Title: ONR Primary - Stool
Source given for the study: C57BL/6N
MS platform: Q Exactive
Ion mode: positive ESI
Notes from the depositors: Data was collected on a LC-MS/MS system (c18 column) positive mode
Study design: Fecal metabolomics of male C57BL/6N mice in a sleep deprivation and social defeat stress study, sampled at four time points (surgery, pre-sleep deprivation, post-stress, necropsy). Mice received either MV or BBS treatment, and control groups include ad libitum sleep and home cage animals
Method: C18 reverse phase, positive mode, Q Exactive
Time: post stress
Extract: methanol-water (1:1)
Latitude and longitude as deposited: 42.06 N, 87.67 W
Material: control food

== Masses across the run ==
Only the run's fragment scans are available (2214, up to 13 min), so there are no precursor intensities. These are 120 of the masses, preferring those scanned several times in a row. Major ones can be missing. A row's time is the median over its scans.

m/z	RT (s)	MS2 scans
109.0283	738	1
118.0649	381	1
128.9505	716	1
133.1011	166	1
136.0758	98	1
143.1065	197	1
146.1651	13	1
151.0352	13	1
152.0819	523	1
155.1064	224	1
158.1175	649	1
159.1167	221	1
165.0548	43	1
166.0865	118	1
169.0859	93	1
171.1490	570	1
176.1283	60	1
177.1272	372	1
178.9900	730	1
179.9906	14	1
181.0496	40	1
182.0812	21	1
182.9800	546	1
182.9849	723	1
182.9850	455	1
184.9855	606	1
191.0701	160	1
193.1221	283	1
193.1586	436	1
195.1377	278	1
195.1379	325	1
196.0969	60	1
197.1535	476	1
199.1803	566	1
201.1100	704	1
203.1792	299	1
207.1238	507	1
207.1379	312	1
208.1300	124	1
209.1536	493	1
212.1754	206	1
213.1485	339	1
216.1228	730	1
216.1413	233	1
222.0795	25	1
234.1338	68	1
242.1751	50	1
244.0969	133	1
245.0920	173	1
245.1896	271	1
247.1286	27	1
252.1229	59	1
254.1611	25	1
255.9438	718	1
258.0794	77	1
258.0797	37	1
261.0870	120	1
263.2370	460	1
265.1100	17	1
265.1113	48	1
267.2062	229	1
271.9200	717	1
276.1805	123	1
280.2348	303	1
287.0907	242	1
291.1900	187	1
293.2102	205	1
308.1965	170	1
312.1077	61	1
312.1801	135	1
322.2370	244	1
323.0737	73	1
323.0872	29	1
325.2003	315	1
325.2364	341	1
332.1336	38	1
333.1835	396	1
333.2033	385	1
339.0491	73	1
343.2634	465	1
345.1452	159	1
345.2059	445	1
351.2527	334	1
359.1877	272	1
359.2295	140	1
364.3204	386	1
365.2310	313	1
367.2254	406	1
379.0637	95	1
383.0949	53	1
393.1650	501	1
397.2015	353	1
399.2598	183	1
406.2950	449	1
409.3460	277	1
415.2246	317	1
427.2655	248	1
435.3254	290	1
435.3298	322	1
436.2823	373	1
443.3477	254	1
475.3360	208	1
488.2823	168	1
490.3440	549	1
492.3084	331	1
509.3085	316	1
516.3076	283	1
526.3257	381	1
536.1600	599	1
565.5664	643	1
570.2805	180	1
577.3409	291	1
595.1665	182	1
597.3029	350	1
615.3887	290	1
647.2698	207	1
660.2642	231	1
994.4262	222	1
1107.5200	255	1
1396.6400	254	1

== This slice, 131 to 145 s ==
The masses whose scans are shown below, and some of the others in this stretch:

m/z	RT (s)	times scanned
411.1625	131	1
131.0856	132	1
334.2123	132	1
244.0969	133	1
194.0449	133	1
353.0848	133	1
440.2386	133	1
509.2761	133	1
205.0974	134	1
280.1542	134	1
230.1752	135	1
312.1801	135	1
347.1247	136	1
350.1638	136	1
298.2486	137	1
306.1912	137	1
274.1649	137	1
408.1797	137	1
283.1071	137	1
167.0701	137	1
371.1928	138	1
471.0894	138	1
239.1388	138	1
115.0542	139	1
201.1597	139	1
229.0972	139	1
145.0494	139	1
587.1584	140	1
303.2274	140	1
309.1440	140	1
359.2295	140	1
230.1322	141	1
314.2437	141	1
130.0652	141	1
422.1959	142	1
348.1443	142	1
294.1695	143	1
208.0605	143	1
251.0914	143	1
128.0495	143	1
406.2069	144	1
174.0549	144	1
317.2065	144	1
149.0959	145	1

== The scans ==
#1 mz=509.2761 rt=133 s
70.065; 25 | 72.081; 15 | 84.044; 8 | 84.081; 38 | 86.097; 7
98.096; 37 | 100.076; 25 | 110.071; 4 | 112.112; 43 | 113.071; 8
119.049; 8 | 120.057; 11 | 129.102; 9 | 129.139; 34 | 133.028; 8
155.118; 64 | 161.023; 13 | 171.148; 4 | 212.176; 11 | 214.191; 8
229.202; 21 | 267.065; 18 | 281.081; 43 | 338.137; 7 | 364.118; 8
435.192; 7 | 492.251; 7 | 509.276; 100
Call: Mass differences fit NH3 to 492.251. Low-mass fragments fit 155.118 C8H15N2O+, 129.139 C7H17N2+, 129.102 C6H13N2O+, 113.071 C5H9N2O+, 112.112 C7H14N+, 110.071 C5H8N3+, 100.076 C5H10NO+, 98.096 C6H12N+, 86.097 C5H12N+, 84.081 C5H10N+, 84.044 C4H6NO+, 72.081 C4H10N+, 70.065 C4H8N+. Tentative formulas, best first: C28H37N4O5+, score 0.33.

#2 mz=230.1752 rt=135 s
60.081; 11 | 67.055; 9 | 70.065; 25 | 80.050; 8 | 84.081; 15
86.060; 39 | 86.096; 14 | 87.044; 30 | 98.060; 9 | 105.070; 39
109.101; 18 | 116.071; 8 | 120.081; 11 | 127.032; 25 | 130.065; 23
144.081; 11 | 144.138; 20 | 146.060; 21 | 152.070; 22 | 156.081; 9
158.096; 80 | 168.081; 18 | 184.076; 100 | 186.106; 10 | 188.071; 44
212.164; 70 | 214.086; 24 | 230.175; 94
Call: Mass differences fit H2O to 212.164. Low-mass fragments fit 116.071 C5H10NO2+, 109.101 C8H13+, 98.060 C5H8NO+, 87.044 C4H7O2+, 86.096 C5H12N+, 86.060 C4H8NO+, 84.081 C5H10N+, 70.065 C4H8N+, 67.055 C5H7+, 60.081 C3H10N+.

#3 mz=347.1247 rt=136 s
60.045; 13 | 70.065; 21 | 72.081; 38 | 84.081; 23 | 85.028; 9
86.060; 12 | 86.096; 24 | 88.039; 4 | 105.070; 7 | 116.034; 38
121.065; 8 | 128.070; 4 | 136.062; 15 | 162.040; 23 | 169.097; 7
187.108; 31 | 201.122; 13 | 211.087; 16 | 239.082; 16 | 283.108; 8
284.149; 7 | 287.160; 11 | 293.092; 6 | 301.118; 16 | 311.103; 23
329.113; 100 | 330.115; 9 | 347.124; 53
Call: Mass differences fit 2 H2O to 311.103. Tentative formulas, best first: C17H19N2O6+, score 0.60. Top candidate: [M+H]+ of C17H18N2O6. Assuming C17H19N2O6+: assigned product ions: 329.113 C17H17N2O5+, 311.103 C17H15N2O4+, 301.118 C16H17N2O4+, 293.092 C17H13N2O3+, 283.108 C16H15N2O3+, 239.082 C14H11N2O2+, 211.087 C13H11N2O+, 169.097 C8H13N2O2+, 162.040 C5H8NO5+, 128.070 C6H10NO2+, 121.065 C8H9O+, 116.034 C4H6NO3+, 105.070 C8H9+, 88.039 C3H6NO2+, 86.096 C5H12N+, 86.060 C4H8NO+, 85.028 C4H5O2+, 84.081 C5H10N+, 72.081 C4H10N+, 70.065 C4H8N+, 60.045 C2H6NO+.

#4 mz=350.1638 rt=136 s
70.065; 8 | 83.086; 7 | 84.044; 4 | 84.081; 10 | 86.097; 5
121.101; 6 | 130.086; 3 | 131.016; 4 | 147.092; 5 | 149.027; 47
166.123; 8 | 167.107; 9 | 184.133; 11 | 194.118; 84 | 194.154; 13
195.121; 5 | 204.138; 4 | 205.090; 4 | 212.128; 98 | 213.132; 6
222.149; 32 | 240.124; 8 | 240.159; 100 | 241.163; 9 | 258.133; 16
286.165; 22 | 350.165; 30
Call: Low-mass fragments fit 166.123 C10H16NO+, 147.092 C9H11N2+, 121.101 C9H13+, 84.081 C5H10N+, 83.086 C6H11+, 70.065 C4H8N+. Tentative formulas, best first: C15H28NO6S+, score 0.12.

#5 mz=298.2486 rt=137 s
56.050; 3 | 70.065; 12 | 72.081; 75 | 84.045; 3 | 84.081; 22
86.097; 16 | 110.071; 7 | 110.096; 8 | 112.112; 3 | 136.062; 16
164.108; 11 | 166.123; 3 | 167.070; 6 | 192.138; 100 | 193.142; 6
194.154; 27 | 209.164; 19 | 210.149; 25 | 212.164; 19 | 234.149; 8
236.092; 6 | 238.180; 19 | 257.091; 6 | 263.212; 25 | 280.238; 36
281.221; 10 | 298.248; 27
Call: Tentative composition C16H32N3O2+.
Assigned peaks:
- m/z 298.248 C16H32N3O2+ precursor
- m/z 281.221 C16H29N2O2+
- m/z 280.238 C16H30N3O+
- m/z 263.212 C16H27N2O+
- m/z 238.180 C14H24NO2+
- m/z 212.164 C12H22NO2+
- m/z 210.149 C12H20NO2+
- m/z 209.164 C12H21N2O+
- m/z 194.154 C12H20NO+
- m/z 110.096 C7H12N+
- m/z 110.071 C5H8N3+
- m/z 86.097 C5H12N+
- m/z 84.081 C5H10N+
- m/z 72.081 C4H10N+
- m/z 70.065 C4H8N+

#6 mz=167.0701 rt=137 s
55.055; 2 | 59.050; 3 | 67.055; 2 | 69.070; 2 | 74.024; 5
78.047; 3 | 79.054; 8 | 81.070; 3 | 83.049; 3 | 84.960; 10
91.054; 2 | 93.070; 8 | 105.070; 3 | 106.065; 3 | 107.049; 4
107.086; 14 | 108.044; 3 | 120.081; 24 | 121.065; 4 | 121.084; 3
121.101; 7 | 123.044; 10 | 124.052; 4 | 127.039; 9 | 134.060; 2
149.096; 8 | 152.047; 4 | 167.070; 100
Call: Mass differences fit CH2O2 to 121.065, C2H4O2 to 107.049, C2H2O3 to 93.070, C3H2O3 to 81.070. Low-mass fragments fit 127.039 C6H7O3+, 123.044 C7H7O2+, 121.065 C8H9O+, 108.044 C6H6NO+, 107.086 C8H11+, 107.049 C7H7O+, 106.065 C7H8N+, 105.070 C8H9+, 93.070 C7H9+, 91.054 C7H7+, 83.049 C5H7O+, 81.070 C6H9+, 79.054 C6H7+, 69.070 C5H9+, 67.055 C5H7+, 59.050 C3H7O+, 55.055 C4H7+.

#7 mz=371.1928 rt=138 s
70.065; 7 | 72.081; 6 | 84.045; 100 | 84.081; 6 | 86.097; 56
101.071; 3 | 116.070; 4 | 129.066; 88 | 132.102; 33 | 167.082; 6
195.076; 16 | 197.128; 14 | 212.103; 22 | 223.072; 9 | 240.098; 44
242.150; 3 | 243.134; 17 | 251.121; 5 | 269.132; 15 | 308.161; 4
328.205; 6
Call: Ion C16H27N4O6+, likely [M+H]+ of C16H26N4O6; structure open.
Ranked candidates for C16H26N4O6 [M+H]+:
- CC(C)CC(NC(=O)C(CCC(N)=O)NC(=O)C1CCC(=O)N1)C(=O)O (in silico) (0.09)
- CCC(C)C(NC(=O)C(CCC(N)=O)NC(=O)C1CCC(=O)N1)C(=O)O (in silico) (0.03)
- other (0.88)
Assigned peaks:
- m/z 308.161 C15H22N3O4+
- m/z 243.134 C11H19N2O4+
- m/z 240.098 C10H14N3O4+
- m/z 223.072 C10H11N2O4+
- m/z 212.103 C9H14N3O3+
- m/z 197.128 C10H17N2O2+
- m/z 195.076 C9H11N2O3+
- m/z 167.082 C8H11N2O2+
- m/z 132.102 C6H14NO2+
- m/z 129.066 C5H9N2O2+
- m/z 86.097 C5H12N+
- m/z 84.081 C5H10N+
- m/z 84.045 C4H6NO+
- m/z 72.081 C4H10N+
- m/z 70.065 C4H8N+

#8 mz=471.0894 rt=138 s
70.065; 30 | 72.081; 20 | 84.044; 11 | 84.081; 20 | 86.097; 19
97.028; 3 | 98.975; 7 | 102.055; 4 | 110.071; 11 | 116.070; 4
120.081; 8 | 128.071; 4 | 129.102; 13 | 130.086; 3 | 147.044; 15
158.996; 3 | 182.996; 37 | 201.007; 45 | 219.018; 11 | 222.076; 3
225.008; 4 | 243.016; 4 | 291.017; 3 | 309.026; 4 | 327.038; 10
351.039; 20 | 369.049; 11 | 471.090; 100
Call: Low-mass fragments fit 129.102 C6H13N2O+, 128.071 C6H10NO2+, 120.081 C8H10N+, 116.070 C5H10NO2+, 110.071 C5H8N3+, 102.055 C4H8NO2+, 86.097 C5H12N+, 84.081 C5H10N+, 84.044 C4H6NO+, 72.081 C4H10N+, 70.065 C4H8N+.

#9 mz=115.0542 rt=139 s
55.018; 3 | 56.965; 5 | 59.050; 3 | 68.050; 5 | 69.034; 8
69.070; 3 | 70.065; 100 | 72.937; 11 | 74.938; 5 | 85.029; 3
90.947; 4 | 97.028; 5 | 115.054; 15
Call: No annotation.

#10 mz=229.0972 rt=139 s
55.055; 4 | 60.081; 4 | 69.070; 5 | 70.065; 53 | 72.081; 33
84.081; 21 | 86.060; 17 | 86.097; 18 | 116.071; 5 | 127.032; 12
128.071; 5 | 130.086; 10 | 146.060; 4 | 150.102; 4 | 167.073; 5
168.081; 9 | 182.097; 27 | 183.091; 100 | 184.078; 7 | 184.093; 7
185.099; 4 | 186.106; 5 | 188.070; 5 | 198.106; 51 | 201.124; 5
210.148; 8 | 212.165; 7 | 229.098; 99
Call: Tentative composition C13H13N2O2+.
Assigned peaks:
- m/z 229.098 C13H13N2O2+ precursor
- m/z 188.070 C11H10NO2+
- m/z 183.091 C12H11N2+
- m/z 168.081 C12H10N+
- m/z 146.060 C9H8NO+
- m/z 86.060 C4H8NO+
- m/z 70.065 C4H8N+
- m/z 69.070 C5H9+

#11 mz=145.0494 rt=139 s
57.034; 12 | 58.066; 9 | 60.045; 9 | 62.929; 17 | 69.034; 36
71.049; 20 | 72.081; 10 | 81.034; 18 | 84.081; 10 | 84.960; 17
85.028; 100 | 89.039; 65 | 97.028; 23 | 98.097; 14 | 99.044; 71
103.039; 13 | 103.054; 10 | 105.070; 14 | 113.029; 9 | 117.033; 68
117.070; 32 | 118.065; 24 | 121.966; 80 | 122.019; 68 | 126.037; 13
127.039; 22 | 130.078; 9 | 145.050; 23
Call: Mass differences fit H2O to 127.039, CH2O2 to 99.044, C2H4O2 to 85.028, C2H2O3 to 71.049. Low-mass fragments fit 127.039 C6H7O3+, 103.039 C4H7O3+, 99.044 C5H7O2+, 97.028 C5H5O2+, 85.028 C4H5O2+, 81.034 C5H5O+, 71.049 C4H7O+, 69.034 C4H5O+, 57.034 C3H5O+.

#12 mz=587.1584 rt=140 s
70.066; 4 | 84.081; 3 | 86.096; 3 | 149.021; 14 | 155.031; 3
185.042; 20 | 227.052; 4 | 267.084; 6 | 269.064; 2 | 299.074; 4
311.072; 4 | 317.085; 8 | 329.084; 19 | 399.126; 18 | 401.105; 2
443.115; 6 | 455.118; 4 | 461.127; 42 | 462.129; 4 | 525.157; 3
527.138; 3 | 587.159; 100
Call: Likely Cc1occc(=O)c1OC1OC(COC(=O)CC(C)(O)CC(=O)O)C(O)C(O)C1OC1OCC(O)(CO)C1O or a close isomer (C23H32O16, [M+Na]+). Likely class: Saccharolipids.
Assigned peaks:
- m/z 587.159 C23H32NaO16+ precursor
- m/z 525.157 C22H30NaO13+
- m/z 443.115 C17H24NaO12+
- m/z 401.105 C15H22NaO11+
- m/z 399.126 C16H24NaO10+
- m/z 329.084 C12H18NaO9+
- m/z 317.085 C11H18NaO9+
- m/z 311.072 C12H16NaO8+
- m/z 299.074 C11H16NaO8+
- m/z 269.064 C10H14NaO7+
- m/z 267.084 C11H16NaO6+
- m/z 227.052 C8H12NaO6+
- m/z 185.042 C6H10NaO5+
- m/z 155.031 C5H8NaO4+
- m/z 149.021 C6H6NaO3+

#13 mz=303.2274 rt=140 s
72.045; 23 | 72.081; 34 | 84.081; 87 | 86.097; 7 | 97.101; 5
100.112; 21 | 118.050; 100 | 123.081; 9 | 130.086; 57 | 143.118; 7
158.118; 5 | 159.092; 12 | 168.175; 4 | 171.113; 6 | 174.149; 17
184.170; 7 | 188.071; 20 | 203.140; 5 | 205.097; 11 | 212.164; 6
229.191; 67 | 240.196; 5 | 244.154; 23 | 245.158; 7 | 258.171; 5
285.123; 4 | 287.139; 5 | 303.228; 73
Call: Tentative composition C15H31N2O4+. Likely class: Carboxylic acids and derivatives.
Assigned peaks:
- m/z 303.228 C15H31N2O4+ precursor
- m/z 258.171 C13H24NO4+
- m/z 244.154 C12H22NO4+
- m/z 240.196 C14H26NO2+
- m/z 229.191 C12H25N2O2+
- m/z 212.164 C12H22NO2+
- m/z 203.140 C9H19N2O3+
- m/z 184.170 C11H22NO+
- m/z 174.149 C9H20NO2+
- m/z 171.113 C8H15N2O2+
- m/z 168.175 C11H22N+
- m/z 159.092 C10H11N2+
- m/z 158.118 C8H16NO2+
- m/z 143.118 C7H15N2O+
- m/z 130.086 C6H12NO2+
- m/z 123.081 C8H11O+
- m/z 118.050 C4H8NO3+
- m/z 100.112 C6H14N+
- m/z 97.101 C7H13+
- m/z 86.097 C5H12N+
- m/z 84.081 C5H10N+
- m/z 72.081 C4H10N+
- m/z 72.045 C3H6NO+

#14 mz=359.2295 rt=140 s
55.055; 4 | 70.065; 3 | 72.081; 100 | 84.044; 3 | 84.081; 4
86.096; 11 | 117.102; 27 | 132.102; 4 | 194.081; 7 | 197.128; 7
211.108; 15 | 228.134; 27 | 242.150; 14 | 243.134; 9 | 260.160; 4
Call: Tentatively Val-Gln-Ile, CCC(C)C(NC(=O)C(CCC(N)=O)NC(=O)C(N)C(C)C)C(=O)O or a related isomer (C16H30N4O5, [M+H]+). Likely class: Carboxylic acids and derivatives.
Ranked candidates for C16H30N4O5 [M+H]+:
- Val-Gln-Ile, CCC(C)C(NC(=O)C(CCC(N)=O)NC(=O)C(N)C(C)C)C(=O)O (0.16)
- Val-Gln-Leu, CC(C)CC(NC(=O)C(CCC(N)=O)NC(=O)C(N)C(C)C)C(=O)O (0.13)
- other (0.71)
Assigned peaks:
- m/z 260.160 C11H22N3O4+
- m/z 243.134 C11H19N2O4+
- m/z 242.150 C11H20N3O3+
- m/z 228.134 C10H18N3O3+
- m/z 211.108 C10H15N2O3+
- m/z 197.128 C10H17N2O2+
- m/z 194.081 C10H12NO3+
- m/z 132.102 C6H14NO2+
- m/z 117.102 C5H13N2O+
- m/z 86.096 C5H12N+
- m/z 72.081 C4H10N+

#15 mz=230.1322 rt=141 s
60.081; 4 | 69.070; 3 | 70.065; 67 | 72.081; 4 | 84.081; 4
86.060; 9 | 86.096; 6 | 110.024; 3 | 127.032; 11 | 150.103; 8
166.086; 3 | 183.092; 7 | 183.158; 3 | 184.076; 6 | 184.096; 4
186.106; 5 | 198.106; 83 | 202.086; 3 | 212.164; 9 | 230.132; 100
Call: Mass differences fit CH4O to 198.106. Low-mass fragments fit 86.096 C5H12N+, 86.060 C4H8NO+, 84.081 C5H10N+, 70.065 C4H8N+, 60.081 C3H10N+. Tentative formulas, best first: C10H20N3OS+, score 0.16.

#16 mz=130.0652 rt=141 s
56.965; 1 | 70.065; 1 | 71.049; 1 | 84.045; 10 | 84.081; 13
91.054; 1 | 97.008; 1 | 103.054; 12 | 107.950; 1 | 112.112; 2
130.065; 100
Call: The ion is C9H8N+.

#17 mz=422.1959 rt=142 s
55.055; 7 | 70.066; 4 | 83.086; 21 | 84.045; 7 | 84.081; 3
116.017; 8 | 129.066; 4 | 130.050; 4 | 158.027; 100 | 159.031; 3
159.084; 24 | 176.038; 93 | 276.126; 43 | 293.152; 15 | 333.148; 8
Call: Ion C17H32N3O7S+, likely [M+H]+ of C17H31N3O7S; structure open.
Assigned peaks:
- m/z 333.148 C14H25N2O5S+
- m/z 293.152 C12H25N2O4S+
- m/z 276.126 C12H22NO4S+
- m/z 176.038 C6H10NO3S+
- m/z 159.084 C8H15OS+
- m/z 158.027 C6H8NO2S+
- m/z 130.050 C5H8NO3+
- m/z 116.017 C4H6NOS+
- m/z 84.045 C4H6NO+
- m/z 83.086 C6H11+
- m/z 70.066 C4H8N+
- m/z 55.055 C4H7+

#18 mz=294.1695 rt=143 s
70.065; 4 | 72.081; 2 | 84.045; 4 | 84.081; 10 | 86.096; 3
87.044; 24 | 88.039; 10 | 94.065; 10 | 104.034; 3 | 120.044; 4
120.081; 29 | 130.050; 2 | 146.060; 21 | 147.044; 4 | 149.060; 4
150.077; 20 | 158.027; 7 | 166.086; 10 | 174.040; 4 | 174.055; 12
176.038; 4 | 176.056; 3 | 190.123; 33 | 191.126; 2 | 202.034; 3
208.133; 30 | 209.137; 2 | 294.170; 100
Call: Tentative composition C16H24NO4+. This scan alone may not settle the call.
Assigned peaks:
- m/z 294.170 C16H24NO4+ precursor
- m/z 208.133 C12H18NO2+
- m/z 190.123 C12H16NO+
- m/z 166.086 C9H12NO2+
- m/z 149.060 C9H9O2+
- m/z 147.044 C9H7O2+
- m/z 146.060 C9H8NO+
- m/z 130.050 C5H8NO3+
- m/z 120.081 C8H10N+
- m/z 120.044 C7H6NO+
- m/z 104.034 C3H6NO3+
- m/z 94.065 C6H8N+
- m/z 88.039 C3H6NO2+
- m/z 87.044 C4H7O2+
- m/z 86.096 C5H12N+
- m/z 84.081 C5H10N+
- m/z 84.045 C4H6NO+
- m/z 72.081 C4H10N+
- m/z 70.065 C4H8N+

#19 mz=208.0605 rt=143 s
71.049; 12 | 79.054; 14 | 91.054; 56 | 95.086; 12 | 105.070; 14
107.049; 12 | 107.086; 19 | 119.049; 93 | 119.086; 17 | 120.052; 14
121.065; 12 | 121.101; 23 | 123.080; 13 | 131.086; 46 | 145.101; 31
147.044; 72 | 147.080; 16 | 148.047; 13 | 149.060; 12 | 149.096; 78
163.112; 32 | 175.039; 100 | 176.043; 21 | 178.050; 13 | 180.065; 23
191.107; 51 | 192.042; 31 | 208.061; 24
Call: Tentative composition C10H10NO4+.

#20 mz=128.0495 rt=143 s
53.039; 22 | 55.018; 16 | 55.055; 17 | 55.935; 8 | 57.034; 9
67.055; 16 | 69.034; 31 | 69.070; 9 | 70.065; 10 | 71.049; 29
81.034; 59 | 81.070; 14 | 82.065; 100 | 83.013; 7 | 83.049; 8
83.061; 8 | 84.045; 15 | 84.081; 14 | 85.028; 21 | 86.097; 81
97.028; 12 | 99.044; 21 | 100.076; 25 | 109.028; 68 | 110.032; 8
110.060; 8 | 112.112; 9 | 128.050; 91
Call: Low-mass fragments fit 53.039 C4H5+.

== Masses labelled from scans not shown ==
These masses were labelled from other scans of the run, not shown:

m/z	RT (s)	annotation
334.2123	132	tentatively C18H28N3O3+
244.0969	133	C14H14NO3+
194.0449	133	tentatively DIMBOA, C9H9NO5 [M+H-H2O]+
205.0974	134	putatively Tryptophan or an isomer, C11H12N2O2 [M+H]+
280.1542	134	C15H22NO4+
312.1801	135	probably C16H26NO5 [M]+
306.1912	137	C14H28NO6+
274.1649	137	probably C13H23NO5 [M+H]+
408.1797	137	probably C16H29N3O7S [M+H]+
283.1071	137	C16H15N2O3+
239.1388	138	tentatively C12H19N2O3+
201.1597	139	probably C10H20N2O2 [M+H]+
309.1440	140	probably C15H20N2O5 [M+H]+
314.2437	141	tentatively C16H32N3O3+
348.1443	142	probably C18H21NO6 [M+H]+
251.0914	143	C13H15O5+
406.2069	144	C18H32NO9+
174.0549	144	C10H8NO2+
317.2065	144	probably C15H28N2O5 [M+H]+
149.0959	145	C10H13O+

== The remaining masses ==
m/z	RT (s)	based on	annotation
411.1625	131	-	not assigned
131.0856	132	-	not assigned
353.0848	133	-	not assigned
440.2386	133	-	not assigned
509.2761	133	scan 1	not assigned
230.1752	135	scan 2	not assigned
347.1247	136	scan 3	not assigned
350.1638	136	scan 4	not assigned
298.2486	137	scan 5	tentatively C16H32N3O2+
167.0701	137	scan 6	not assigned
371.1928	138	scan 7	probably C16H26N4O6 [M+H]+
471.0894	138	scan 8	not assigned
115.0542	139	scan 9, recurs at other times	not assigned (perhaps background, or a peak's tail)
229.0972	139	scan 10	tentatively C13H13N2O2+
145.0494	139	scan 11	not assigned
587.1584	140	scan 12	likely Cc1occc(=O)c1OC1OC(COC(=O)CC(C)(O)CC(=O)O)C(O)C(O)C1OC1OCC(O)(CO)C1O or an isomer, C23H32O16 [M+Na]+
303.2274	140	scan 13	tentatively C15H31N2O4+
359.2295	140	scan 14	tentatively Val-Gln-Ile or an isomer, C16H30N4O5 [M+H]+
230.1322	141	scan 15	not assigned
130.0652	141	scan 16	probably C9H8N+
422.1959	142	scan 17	probably C17H31N3O7S [M+H]+
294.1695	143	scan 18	tentatively C16H24NO4+
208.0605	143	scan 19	tentatively C10H10NO4+
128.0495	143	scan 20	not assigned